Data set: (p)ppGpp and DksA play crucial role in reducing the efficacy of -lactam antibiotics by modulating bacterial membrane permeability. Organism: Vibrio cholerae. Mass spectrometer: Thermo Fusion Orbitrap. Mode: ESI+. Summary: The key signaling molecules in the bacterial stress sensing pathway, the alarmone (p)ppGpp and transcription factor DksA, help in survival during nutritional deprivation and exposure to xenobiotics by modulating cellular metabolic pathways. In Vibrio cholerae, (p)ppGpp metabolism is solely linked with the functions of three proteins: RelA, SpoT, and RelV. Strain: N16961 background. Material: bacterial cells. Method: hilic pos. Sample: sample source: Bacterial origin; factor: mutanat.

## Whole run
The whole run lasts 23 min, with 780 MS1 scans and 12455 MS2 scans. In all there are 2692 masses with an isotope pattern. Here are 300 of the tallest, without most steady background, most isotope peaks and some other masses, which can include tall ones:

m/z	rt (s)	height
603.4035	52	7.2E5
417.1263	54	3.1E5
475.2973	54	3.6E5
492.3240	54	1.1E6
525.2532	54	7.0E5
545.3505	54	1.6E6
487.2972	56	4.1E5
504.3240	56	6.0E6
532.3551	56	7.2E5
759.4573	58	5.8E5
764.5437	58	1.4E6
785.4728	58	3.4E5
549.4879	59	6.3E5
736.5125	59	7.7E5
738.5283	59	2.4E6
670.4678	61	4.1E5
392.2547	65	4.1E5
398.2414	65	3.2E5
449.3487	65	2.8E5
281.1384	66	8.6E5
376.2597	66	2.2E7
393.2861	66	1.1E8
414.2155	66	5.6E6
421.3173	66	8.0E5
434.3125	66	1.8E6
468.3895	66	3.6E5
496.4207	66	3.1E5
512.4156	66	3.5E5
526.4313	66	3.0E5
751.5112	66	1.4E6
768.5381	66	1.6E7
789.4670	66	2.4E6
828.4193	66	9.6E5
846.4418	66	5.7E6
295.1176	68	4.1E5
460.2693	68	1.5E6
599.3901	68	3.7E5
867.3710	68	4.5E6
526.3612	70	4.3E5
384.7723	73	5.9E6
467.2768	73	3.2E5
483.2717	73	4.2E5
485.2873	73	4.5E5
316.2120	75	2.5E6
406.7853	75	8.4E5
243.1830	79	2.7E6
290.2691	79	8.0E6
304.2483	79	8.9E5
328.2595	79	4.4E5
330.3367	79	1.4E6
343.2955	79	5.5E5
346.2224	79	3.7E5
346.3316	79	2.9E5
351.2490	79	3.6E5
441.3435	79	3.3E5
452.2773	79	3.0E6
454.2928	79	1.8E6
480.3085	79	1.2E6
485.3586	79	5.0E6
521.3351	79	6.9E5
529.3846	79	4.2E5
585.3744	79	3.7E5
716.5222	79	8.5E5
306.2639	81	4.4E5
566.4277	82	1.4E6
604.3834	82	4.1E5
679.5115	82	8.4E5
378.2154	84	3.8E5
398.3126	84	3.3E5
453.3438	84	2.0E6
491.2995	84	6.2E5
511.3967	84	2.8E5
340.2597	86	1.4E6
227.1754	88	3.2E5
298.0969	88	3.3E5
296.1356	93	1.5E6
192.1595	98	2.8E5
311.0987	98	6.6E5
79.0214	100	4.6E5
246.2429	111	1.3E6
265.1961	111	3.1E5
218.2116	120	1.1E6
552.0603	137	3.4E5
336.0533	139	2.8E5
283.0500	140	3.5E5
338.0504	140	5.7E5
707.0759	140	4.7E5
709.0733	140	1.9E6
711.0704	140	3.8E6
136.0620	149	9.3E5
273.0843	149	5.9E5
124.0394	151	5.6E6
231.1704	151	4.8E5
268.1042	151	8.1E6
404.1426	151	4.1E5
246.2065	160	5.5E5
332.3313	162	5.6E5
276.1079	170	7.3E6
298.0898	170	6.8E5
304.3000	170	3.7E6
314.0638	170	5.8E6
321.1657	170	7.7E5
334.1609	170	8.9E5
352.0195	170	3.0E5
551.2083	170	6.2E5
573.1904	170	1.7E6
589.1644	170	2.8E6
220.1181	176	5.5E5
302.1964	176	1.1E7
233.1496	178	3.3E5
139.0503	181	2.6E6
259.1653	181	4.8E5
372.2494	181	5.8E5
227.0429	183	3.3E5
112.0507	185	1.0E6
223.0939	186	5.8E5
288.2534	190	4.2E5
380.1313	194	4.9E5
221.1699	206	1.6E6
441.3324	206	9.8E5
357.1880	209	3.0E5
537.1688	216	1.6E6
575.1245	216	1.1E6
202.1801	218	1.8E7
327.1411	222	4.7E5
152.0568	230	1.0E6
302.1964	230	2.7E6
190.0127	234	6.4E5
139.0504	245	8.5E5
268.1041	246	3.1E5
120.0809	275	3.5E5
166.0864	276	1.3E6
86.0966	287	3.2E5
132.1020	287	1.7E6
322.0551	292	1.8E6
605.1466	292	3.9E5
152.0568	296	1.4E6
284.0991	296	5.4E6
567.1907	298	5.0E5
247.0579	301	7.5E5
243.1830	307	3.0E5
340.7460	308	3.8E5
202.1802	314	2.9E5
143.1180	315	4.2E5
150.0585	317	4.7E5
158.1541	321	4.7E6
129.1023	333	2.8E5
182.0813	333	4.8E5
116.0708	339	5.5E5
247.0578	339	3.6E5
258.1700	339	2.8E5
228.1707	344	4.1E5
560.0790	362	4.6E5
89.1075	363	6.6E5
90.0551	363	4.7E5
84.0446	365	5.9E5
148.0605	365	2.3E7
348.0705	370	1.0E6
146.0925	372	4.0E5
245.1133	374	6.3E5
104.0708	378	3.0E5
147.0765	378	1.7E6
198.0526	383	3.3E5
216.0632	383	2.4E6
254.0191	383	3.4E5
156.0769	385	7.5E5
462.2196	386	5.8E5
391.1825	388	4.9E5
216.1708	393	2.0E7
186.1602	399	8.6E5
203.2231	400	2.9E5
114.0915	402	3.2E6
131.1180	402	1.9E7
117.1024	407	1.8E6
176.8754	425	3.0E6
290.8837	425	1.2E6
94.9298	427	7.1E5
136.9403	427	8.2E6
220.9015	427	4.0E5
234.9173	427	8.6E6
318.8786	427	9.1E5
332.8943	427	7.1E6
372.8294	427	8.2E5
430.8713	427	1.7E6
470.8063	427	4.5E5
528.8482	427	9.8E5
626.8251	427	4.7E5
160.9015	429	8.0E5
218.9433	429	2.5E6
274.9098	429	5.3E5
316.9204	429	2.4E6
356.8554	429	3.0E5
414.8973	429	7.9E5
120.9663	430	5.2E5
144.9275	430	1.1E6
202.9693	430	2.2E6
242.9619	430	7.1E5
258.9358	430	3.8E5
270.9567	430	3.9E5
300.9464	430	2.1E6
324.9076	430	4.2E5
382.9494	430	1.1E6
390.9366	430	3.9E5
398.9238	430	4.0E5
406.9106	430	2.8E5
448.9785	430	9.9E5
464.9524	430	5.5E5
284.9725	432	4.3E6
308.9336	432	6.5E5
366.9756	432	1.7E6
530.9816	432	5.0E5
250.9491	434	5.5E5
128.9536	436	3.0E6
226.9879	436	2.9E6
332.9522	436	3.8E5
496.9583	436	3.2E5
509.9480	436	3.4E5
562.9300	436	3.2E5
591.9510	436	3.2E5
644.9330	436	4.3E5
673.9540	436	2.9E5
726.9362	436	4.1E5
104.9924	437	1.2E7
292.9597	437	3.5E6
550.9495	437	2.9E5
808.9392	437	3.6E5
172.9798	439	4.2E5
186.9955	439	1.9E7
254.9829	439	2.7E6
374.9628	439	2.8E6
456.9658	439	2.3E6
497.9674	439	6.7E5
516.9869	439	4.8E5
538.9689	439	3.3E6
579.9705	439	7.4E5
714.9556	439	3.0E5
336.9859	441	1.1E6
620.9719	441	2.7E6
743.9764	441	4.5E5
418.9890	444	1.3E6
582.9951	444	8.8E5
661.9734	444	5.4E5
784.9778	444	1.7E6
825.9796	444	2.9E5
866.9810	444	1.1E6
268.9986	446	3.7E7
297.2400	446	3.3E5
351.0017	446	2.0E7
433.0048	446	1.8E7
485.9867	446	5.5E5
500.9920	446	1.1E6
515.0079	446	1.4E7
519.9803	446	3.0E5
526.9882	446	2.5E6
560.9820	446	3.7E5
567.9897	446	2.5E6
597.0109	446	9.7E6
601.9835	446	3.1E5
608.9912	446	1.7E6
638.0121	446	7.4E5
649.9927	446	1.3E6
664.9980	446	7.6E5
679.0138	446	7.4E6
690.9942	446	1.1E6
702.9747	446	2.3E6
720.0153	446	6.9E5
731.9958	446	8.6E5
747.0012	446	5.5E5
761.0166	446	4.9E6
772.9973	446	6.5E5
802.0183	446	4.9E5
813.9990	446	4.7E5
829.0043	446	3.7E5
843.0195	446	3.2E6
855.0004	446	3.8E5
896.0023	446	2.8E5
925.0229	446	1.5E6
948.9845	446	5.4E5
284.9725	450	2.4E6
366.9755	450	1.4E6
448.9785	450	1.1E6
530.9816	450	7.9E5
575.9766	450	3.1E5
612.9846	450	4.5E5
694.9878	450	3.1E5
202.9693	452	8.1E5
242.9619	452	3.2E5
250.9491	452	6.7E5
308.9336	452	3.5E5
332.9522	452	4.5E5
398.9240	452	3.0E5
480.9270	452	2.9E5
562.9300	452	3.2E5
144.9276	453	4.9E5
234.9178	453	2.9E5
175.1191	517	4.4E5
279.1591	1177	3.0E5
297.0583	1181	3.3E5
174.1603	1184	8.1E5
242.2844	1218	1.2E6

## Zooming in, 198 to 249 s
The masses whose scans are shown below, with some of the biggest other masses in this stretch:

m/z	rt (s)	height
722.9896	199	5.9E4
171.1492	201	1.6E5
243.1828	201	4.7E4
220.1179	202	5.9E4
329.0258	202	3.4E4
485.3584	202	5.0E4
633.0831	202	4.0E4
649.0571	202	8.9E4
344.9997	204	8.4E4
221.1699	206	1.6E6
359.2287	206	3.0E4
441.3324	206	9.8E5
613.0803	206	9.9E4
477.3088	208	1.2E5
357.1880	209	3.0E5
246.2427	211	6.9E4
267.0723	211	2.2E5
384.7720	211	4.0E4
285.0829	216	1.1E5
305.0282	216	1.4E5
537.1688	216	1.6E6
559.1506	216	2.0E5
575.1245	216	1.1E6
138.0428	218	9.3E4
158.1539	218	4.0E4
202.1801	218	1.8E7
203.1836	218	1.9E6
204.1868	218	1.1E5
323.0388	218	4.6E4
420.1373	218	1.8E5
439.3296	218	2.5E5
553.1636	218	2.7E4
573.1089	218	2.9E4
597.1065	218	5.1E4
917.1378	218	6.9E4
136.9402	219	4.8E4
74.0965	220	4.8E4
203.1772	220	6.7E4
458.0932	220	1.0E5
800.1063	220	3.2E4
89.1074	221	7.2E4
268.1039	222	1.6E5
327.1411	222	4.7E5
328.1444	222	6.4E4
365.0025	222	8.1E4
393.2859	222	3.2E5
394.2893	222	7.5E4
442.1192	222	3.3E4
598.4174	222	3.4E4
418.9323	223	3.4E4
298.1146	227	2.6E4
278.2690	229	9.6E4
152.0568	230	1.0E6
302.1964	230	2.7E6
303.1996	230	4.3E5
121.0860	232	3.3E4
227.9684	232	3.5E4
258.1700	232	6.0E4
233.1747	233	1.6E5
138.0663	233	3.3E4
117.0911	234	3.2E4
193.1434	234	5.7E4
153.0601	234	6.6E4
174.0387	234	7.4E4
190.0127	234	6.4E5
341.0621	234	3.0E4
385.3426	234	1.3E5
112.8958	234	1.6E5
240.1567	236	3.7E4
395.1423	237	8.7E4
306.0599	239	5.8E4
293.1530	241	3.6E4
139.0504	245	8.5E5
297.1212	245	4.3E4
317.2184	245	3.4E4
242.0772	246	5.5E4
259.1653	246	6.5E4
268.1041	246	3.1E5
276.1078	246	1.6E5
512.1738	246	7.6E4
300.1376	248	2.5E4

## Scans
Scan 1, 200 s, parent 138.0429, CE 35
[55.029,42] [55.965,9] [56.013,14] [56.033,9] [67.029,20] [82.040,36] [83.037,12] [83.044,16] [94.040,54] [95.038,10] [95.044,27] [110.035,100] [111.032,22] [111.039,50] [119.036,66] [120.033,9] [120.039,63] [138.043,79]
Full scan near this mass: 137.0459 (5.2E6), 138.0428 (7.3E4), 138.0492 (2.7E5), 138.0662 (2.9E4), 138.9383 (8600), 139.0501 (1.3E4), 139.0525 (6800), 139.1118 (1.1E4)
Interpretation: Unassigned. The spectrum may be mixed.

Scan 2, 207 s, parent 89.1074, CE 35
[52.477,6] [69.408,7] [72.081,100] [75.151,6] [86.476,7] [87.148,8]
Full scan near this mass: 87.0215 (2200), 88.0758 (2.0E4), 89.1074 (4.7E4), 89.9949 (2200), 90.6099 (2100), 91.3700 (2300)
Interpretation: Likely Putrescine, NCCCCN (C4H12N2, [M+H]+). Estimated probability 0.84. Likely class: Organonitrogen compounds. A better scan would help confirm this.
Assigned peaks:
  m/z 72.081 C4H10N+ loss of NH3
Structure candidates for C4H12N2 [M+H]+, most likely first:
  Putrescine, NCCCCN, p=0.84
  something else, p=0.16

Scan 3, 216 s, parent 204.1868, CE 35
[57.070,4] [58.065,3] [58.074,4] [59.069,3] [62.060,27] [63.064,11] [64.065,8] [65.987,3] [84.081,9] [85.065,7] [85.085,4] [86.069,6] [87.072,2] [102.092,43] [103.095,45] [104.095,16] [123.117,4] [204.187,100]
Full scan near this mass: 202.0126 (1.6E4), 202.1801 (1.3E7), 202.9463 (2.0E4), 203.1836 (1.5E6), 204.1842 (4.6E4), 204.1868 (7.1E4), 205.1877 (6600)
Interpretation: Ion formula C11H24NO2+; adduct and structure open. Estimated probability 0.97. Likely class: Piperidines. The selected precursor is its M+2 isotope peak.

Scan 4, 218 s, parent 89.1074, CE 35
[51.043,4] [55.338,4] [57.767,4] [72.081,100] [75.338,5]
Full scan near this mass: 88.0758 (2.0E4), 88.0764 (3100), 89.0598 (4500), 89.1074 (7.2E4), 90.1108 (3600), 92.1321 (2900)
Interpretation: Likely Putrescine, NCCCCN (C4H12N2, [M+H]+). Estimated probability 0.90. Likely class: Organonitrogen compounds.
Assigned peaks:
  m/z 72.081 C4H10N+ loss of NH3
Structure candidates for C4H12N2 [M+H]+, most likely first:
  Putrescine, NCCCCN, p=0.90
  something else, p=0.10

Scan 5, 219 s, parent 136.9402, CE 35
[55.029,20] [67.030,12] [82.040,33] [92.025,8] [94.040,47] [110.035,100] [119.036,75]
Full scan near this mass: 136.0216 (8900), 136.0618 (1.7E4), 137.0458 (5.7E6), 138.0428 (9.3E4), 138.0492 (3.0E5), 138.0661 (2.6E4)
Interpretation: Unknown. The spectrum may be mixed.

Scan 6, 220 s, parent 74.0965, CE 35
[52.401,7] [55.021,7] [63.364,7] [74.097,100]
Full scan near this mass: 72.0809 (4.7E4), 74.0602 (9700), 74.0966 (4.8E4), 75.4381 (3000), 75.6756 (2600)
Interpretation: Ion formula C4H12N+; adduct and structure open. A better scan would help confirm this.

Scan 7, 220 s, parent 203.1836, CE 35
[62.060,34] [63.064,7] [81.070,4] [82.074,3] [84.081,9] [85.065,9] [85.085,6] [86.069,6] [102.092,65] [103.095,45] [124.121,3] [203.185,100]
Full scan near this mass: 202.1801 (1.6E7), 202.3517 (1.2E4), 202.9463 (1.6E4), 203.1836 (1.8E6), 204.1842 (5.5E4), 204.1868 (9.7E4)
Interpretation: Ion formula C11H24NO2+; adduct and structure open. Estimated probability 0.98. Likely class: Piperidines. The selected precursor is its M+1 isotope peak.

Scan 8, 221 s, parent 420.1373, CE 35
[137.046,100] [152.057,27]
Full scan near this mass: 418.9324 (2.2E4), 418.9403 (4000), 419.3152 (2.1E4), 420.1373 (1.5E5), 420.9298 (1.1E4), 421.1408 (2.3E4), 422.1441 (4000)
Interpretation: No confident match or formula.

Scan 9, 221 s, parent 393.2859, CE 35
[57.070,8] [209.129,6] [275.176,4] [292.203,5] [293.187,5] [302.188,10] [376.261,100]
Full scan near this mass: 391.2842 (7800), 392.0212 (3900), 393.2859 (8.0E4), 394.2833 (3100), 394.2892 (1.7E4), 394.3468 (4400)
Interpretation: Tentatively CC(C)(C)C(=O)Nc1cc(NC(=O)C(C)(C)C)cc(NC(=O)C(C)(C)C)c1 (C21H33N3O3, [M+NH4]+). Estimated probability 0.66. Likely class: Benzene and substituted derivatives.
Assigned peaks:
  m/z 376.261 C21H34N3O3+ loss of NH3
  m/z 293.187 C16H25N2O3+
  m/z 292.203 C16H26N3O2+
  m/z 275.176 C16H23N2O2+
  m/z 209.129 C11H17N2O2+
  m/z 57.070 C4H9+
Structure candidates for C21H33N3O3 [M+NH4]+, most likely first:
  CC(C)(C)C(=O)Nc1cc(NC(=O)C(C)(C)C)cc(NC(=O)C(C)(C)C)c1, p=0.66
  N-[3,5-bis(2-methylbutanoylamino)phenyl]-2-methylbutanamide, CCC(C)C(=O)Nc1cc(NC(=O)C(C)CC)cc(NC(=O)C(C)CC)c1, p=0.05
  something else, p=0.29

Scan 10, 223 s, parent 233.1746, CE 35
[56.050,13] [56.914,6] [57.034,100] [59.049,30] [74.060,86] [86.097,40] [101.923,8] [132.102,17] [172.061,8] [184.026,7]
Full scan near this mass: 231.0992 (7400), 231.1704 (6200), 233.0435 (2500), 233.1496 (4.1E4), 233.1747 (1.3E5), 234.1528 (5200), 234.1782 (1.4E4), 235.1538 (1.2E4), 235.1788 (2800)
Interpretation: No confident match or formula.

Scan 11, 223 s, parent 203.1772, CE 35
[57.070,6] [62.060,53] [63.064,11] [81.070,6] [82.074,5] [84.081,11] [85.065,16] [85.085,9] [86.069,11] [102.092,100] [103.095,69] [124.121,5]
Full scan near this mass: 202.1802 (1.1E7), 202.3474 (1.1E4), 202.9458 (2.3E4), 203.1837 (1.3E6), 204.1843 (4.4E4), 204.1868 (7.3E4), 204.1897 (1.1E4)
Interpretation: Possibly a dimer of the ion at 102.092. The spectrum may be mixed.

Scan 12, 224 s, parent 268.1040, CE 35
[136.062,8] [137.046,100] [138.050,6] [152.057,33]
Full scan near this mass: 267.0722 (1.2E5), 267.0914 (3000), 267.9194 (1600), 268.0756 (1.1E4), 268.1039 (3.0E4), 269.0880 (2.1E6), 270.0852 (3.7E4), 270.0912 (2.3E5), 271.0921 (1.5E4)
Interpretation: Ion C10H14N5O4+, likely [M+H]+ of C10H13N5O4; structure open. Estimated probability 0.94.
Assigned peaks:
  m/z 152.057 C5H6N5O+
  m/z 137.046 C5H5N4O+
  m/z 136.062 C5H6N5+
Structure candidates for C10H13N5O4 [M+H]+, most likely first:
  2'-Deoxyguanosine, N=c1nc(O)c2ncn(C3CC(O)C(CO)O3)c2[nH]1, p=0.14
  something else, p=0.86

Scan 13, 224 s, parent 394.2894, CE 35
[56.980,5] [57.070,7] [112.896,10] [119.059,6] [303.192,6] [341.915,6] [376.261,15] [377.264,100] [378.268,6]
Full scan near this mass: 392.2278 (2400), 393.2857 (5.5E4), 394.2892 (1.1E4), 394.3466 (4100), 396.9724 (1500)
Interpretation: Best ion formula, uncertain: C21H37N4O3+. The selected precursor is its M+1 isotope peak.

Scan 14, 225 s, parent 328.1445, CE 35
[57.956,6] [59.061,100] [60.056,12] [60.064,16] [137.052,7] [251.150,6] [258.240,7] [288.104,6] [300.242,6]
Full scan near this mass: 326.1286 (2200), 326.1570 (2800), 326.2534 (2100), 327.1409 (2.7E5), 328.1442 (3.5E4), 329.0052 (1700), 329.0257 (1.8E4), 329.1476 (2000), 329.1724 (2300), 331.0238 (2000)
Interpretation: Formula candidates: C21H18N3O+ 0.51. Top candidate: [M+H]+ of C21H17N3O.

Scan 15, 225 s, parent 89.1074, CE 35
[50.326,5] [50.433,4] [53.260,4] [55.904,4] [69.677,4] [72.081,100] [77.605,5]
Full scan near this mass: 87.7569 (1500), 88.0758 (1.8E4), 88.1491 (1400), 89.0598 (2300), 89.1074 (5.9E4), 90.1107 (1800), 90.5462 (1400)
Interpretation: Ion C4H13N2+, likely [M+H]+ of C4H12N2; structure open. Estimated probability 0.80. Likely class: Organonitrogen compounds. A better scan would help confirm this.
Assigned peaks:
  m/z 72.081 C4H10N+ loss of NH3

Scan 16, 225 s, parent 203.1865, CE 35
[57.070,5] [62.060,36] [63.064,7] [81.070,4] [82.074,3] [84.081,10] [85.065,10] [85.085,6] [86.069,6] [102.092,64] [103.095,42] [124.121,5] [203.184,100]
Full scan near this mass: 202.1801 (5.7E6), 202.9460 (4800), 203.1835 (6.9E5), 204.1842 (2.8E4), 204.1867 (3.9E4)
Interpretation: Unassigned.

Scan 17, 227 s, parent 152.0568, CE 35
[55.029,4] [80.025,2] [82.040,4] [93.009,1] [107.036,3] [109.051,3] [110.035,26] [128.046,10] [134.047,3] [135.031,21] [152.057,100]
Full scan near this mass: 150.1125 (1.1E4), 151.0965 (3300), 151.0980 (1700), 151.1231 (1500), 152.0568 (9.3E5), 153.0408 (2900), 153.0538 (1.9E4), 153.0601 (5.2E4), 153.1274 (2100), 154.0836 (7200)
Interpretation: [M+H]+ of guanine (C5H5N5O); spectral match. Nc1nc2nc[nH]c2c(=O)[nH]1.
Assigned peaks:
  m/z 152.057 precursor
  m/z 135.031 C5H3N4O+ loss of NH3
  m/z 134.047 C5H4N5+ loss of H2O
  m/z 110.035 C4H4N3O+ loss of CH2N2
  m/z 109.051 C4H5N4+ loss of HNCO

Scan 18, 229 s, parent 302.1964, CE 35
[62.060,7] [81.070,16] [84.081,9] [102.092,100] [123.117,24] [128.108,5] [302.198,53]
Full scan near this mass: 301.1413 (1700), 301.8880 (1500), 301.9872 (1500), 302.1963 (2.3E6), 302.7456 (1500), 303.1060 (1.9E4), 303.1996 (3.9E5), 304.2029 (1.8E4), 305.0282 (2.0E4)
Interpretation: Tentatively CC1(C)CC(OC(=O)CCC(=O)O)CC(C)(C)N1CCO (C15H27NO5, [M+H]+). Estimated probability 0.65.
Assigned peaks:
  m/z 302.198 precursor
  m/z 128.108 C7H14NO+
  m/z 123.117 C9H15+
  m/z 102.092 C5H12NO+
  m/z 84.081 C5H10N+
  m/z 81.070 C6H9+
  m/z 62.060 C2H8NO+
Structure candidates for C15H27NO5 [M+H]+, most likely first:
  CC1(C)CC(OC(=O)CCC(=O)O)CC(C)(C)N1CCO, p=0.65
  CC1(C)CC(O)CC(C)(C)N1CCOC(=O)CCC(=O)O, p=0.05
  CCON1C(C)(C)CC(OC(=O)CCC(=O)O)CC1(C)C, p=0.04
  CC(O)N1C(C)(C)CC(OC(=O)CCC(=O)O)CC1(C)C, p=0.03
  something else, p=0.23

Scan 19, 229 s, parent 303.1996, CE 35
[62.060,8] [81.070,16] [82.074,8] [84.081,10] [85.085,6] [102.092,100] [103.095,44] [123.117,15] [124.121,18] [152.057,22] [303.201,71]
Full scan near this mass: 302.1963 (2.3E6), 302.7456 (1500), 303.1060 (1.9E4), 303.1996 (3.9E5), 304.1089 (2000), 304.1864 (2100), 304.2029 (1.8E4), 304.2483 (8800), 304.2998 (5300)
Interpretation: Tentatively CC1(C)CC(OC(=O)CCC(=O)O)CC(C)(C)N1CCO (C15H27NO5, [M+H]+). The selected precursor is its M+1 isotope peak. Estimated probability 0.59.

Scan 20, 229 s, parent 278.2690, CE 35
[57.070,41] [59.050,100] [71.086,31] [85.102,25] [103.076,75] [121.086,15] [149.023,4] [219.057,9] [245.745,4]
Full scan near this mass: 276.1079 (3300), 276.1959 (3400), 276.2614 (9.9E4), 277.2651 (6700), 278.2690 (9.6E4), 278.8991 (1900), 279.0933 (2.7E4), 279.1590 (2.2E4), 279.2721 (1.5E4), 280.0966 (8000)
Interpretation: Tentatively 1-[2-(2-methoxyethoxy)ethoxy]decane, CCCCCCCCCCOCCOCCOC or a related isomer (C15H32O3, [M+NH4]+). Estimated probability 0.52. Likely class: Organooxygen compounds.
Assigned peaks:
  m/z 121.086 C5H13O3+
  m/z 103.076 C5H11O2+
  m/z 85.102 C6H13+
  m/z 71.086 C5H11+
  m/z 59.050 C3H7O+
  m/z 57.070 C4H9+

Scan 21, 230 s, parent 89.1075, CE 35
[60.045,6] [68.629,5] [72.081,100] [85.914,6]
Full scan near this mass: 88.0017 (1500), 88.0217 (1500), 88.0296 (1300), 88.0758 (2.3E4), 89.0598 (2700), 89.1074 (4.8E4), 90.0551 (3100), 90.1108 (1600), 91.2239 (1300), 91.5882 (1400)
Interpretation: Ion C4H13N2+, likely [M+H]+ of C4H12N2; structure open. Estimated probability 0.86. Likely class: Organonitrogen compounds.
Assigned peaks:
  m/z 72.081 C4H10N+ loss of NH3

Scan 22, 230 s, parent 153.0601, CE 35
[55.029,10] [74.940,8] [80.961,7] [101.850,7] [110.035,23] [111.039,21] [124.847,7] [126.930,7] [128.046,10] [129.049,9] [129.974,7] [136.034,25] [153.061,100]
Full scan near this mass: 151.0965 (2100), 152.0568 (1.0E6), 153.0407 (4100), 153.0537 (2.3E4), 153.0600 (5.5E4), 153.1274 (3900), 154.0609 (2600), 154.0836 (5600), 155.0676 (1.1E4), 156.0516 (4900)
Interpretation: Ion formula C5H6N5O+; adduct and structure open. The selected precursor is its M+1 isotope peak.

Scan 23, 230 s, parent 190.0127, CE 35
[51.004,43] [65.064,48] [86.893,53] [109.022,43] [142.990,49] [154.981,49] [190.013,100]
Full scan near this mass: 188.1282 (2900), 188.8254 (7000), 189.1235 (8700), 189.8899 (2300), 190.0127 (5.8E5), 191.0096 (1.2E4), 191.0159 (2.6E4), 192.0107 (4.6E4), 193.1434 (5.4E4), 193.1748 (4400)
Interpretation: Comes out with scan 17, and the two masses fit one molecule, C5H5N5O, as [M+H]+ there and [M+K]+ here. The ion is then C5H5KN5O+.

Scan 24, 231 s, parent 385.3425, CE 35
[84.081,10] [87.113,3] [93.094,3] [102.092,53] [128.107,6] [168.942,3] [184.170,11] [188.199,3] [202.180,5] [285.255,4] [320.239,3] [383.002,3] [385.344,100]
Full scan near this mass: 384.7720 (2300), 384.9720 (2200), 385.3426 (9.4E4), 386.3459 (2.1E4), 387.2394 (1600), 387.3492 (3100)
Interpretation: Ion C22H45N2O3+, likely [M+H]+ of C22H44N2O3; structure open. Estimated probability 0.95.
Assigned peaks:
  m/z 385.344 precursor
  m/z 285.255 C16H33N2O2+
  m/z 202.180 C11H24NO2+
  m/z 184.170 C11H22NO+
  m/z 128.107 C7H14NO+
  m/z 102.092 C5H12NO+
  m/z 84.081 C5H10N+

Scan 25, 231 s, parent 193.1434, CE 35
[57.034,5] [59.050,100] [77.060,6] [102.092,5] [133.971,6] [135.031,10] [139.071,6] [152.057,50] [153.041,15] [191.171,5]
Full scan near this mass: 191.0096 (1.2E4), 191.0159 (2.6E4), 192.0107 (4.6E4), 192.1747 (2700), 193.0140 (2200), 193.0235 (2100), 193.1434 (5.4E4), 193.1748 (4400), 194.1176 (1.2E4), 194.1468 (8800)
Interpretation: Ion C9H21O4+, likely [M+H]+ of C9H20O4; structure open. Estimated probability 0.82. Likely class: Organooxygen compounds.
Assigned peaks:
  m/z 77.060 C3H9O2+
  m/z 59.050 C3H7O+
  m/z 57.034 C3H5O+
Structure candidates for C9H20O4 [M+H]+, most likely first:
  2-[2-(2-hydroxypropoxy)propoxy]propan-1-ol, CC(O)COC(C)COC(C)CO, p=0.09
  1-[2-(2-hydroxypropoxy)propoxy]propan-2-ol, CC(O)COCC(C)OCC(C)O, p=0.04
  something else, p=0.87

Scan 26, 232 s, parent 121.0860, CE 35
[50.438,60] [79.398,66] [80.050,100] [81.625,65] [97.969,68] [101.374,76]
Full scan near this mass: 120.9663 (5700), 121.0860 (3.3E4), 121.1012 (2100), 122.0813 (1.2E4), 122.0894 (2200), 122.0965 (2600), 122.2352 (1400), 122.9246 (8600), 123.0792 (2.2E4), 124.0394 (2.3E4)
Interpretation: Best ion formula, uncertain: C5H13O3+. A better scan would help confirm this. Some main peaks are unassigned, so the spectrum may be mixed.

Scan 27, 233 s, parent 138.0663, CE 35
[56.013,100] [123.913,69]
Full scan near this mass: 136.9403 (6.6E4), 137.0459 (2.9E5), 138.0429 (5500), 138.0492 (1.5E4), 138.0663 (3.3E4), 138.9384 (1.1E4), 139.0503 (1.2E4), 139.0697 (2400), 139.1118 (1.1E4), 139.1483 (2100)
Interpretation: Ion formula C6H8N3O+; adduct and structure open. A better scan would help confirm this. Estimated probability 0.95.
Assigned peaks:
  m/z 56.013 C2H2NO+ loss of C4H6N2

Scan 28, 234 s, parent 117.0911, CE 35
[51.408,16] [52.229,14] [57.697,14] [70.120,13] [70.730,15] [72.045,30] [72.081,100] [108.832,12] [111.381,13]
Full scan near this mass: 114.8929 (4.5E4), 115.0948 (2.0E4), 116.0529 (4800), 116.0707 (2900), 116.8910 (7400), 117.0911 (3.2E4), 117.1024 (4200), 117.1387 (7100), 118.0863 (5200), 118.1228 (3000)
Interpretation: Ion C6H13O2+, likely [M+H]+ of C6H12O2; structure open. Some main peaks are unassigned, so the spectrum may be mixed.

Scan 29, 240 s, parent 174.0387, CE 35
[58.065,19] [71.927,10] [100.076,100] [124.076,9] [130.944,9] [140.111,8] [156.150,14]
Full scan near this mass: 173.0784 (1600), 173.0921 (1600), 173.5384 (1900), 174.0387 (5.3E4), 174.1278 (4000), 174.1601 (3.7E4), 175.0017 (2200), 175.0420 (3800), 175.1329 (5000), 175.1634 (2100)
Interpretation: This mass peaks at the same time as that of scan 17, and the two masses fit one molecule, C5H5N5O, as [M+H]+ there and [M+Na]+ here. So this ion is probably C5H5N5NaO+.

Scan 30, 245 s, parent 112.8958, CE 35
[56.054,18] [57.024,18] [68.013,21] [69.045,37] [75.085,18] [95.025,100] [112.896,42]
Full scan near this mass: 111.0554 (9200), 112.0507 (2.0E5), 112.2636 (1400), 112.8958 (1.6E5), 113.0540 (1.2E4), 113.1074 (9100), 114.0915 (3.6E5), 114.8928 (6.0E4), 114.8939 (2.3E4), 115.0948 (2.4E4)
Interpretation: Not annotated.

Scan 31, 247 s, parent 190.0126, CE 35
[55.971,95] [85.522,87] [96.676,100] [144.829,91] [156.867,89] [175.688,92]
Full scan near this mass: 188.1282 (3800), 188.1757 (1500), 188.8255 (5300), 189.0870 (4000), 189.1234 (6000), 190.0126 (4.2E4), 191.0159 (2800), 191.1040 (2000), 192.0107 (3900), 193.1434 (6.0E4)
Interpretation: This mass peaks at the same time as that of scan 17, and together they fit one molecule, C5H5N5O, as [M+H]+ there and [M+K]+ here. That would make the ion C5H5KN5O+.

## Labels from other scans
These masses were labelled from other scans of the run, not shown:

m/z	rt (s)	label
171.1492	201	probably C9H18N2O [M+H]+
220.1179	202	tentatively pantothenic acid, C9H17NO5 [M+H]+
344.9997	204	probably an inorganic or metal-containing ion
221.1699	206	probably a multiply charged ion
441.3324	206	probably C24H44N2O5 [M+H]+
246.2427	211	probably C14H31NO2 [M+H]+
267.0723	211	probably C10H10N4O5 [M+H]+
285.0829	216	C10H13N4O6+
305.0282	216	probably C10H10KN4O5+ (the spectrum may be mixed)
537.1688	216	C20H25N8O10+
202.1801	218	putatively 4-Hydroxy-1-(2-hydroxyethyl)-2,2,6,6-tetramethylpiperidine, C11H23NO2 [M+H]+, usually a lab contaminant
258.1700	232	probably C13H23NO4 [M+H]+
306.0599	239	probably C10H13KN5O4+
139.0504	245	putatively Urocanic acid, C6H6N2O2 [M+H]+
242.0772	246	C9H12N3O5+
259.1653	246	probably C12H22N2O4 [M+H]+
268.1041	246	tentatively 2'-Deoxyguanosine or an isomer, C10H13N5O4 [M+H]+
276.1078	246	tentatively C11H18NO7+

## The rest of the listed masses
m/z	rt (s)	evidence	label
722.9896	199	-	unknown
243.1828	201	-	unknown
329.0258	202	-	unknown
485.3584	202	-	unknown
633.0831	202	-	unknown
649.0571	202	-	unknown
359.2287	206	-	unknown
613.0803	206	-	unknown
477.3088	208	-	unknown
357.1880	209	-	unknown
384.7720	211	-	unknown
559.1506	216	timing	probably [M+Na]+ of the molecule that gives 537.1688 (C20H24N8O10)
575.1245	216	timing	probably [M+K]+ of the molecule that gives 537.1688 (C20H24N8O10)
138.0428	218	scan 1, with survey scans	probably an isotope peak of 137.0458
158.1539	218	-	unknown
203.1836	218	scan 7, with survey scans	probably an isotope peak of 202.1801
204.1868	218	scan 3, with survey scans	probably an isotope peak of 202.1801
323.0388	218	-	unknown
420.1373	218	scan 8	unknown
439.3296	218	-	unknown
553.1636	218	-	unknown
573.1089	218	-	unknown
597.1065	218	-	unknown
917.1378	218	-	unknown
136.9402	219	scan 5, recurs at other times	unknown (perhaps background, or a peak's tail)
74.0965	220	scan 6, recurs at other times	probably C4H12N+ (perhaps background, or a peak's tail)
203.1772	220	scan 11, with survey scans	probably an isotope peak of 202.1801
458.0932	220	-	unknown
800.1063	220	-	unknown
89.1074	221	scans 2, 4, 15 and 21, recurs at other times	likely Putrescine, C4H12N2 [M+H]+ (perhaps background, or a peak's tail)
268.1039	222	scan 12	probably C10H13N5O4 [M+H]+
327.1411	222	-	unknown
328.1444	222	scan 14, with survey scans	probably an isotope peak of 327.1411
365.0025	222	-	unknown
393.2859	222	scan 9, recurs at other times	tentatively CC(C)(C)C(=O)Nc1cc(NC(=O)C(C)(C)C)cc(NC(=O)C(C)(C)C)c1, C21H33N3O3 [M+NH4]+, usually a lab contaminant (perhaps background, or a peak's tail)
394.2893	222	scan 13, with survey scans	probably an isotope peak of 393.2859
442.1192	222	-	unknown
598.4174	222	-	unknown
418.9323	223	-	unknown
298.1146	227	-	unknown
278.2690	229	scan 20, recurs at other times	tentatively 1-[2-(2-methoxyethoxy)ethoxy]decane or an isomer, C15H32O3 [M+NH4]+, usually a lab contaminant (perhaps background, or a peak's tail)
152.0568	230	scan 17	putatively guanine, C5H5N5O [M+H]+
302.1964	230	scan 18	tentatively CC1(C)CC(OC(=O)CCC(=O)O)CC(C)(C)N1CCO, C15H27NO5 [M+H]+, usually a lab contaminant
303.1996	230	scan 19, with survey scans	probably an isotope peak of 302.1964
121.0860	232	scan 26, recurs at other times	tentatively C5H13O3+ (the spectrum may be mixed) (perhaps background, or a peak's tail)
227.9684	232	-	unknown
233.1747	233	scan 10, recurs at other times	unknown (perhaps background, or a peak's tail)
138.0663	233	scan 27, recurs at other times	probably C6H8N3O+ (perhaps background, or a peak's tail)
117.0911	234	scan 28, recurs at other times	probably C6H12O2 [M+H]+ (the spectrum may be mixed) (perhaps background, or a peak's tail)
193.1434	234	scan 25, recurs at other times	probably C9H20O4 [M+H]+ (perhaps background, or a peak's tail)
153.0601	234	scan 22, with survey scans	probably an isotope peak of 152.0568
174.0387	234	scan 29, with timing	probably [M+Na]+ of the molecule that gives 152.0568 (putatively guanine)
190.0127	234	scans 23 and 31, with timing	probably [M+K]+ of the molecule that gives 152.0568 (putatively guanine)
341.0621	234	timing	probably [2M+K]+ of the molecule that gives 152.0568 (putatively guanine)
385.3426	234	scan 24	probably C22H44N2O3 [M+H]+
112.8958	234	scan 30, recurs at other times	unknown (perhaps background, or a peak's tail)
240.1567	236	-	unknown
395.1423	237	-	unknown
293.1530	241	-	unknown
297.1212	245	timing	probably [M+K]+ of the molecule that gives 259.1653 (C12H22N2O4)
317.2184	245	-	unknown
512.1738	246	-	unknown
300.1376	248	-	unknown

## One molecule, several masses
- At 216 s, 3 masses probably come from one molecule, C20H24N8O10: 537.1688 [M+H]+, 559.1506 [M+Na]+ and 575.1245 [M+K]+.
- At 230 s, 4 masses probably come from one molecule, putatively guanine (C5H5N5O): 152.0568 [M+H]+, 174.0387 [M+Na]+, 190.0127 [M+K]+ and 341.0621 [2M+K]+.
- At 246 s, 2 masses probably come from one molecule, C12H22N2O4: 259.1653 [M+H]+ and 297.1212 [M+K]+.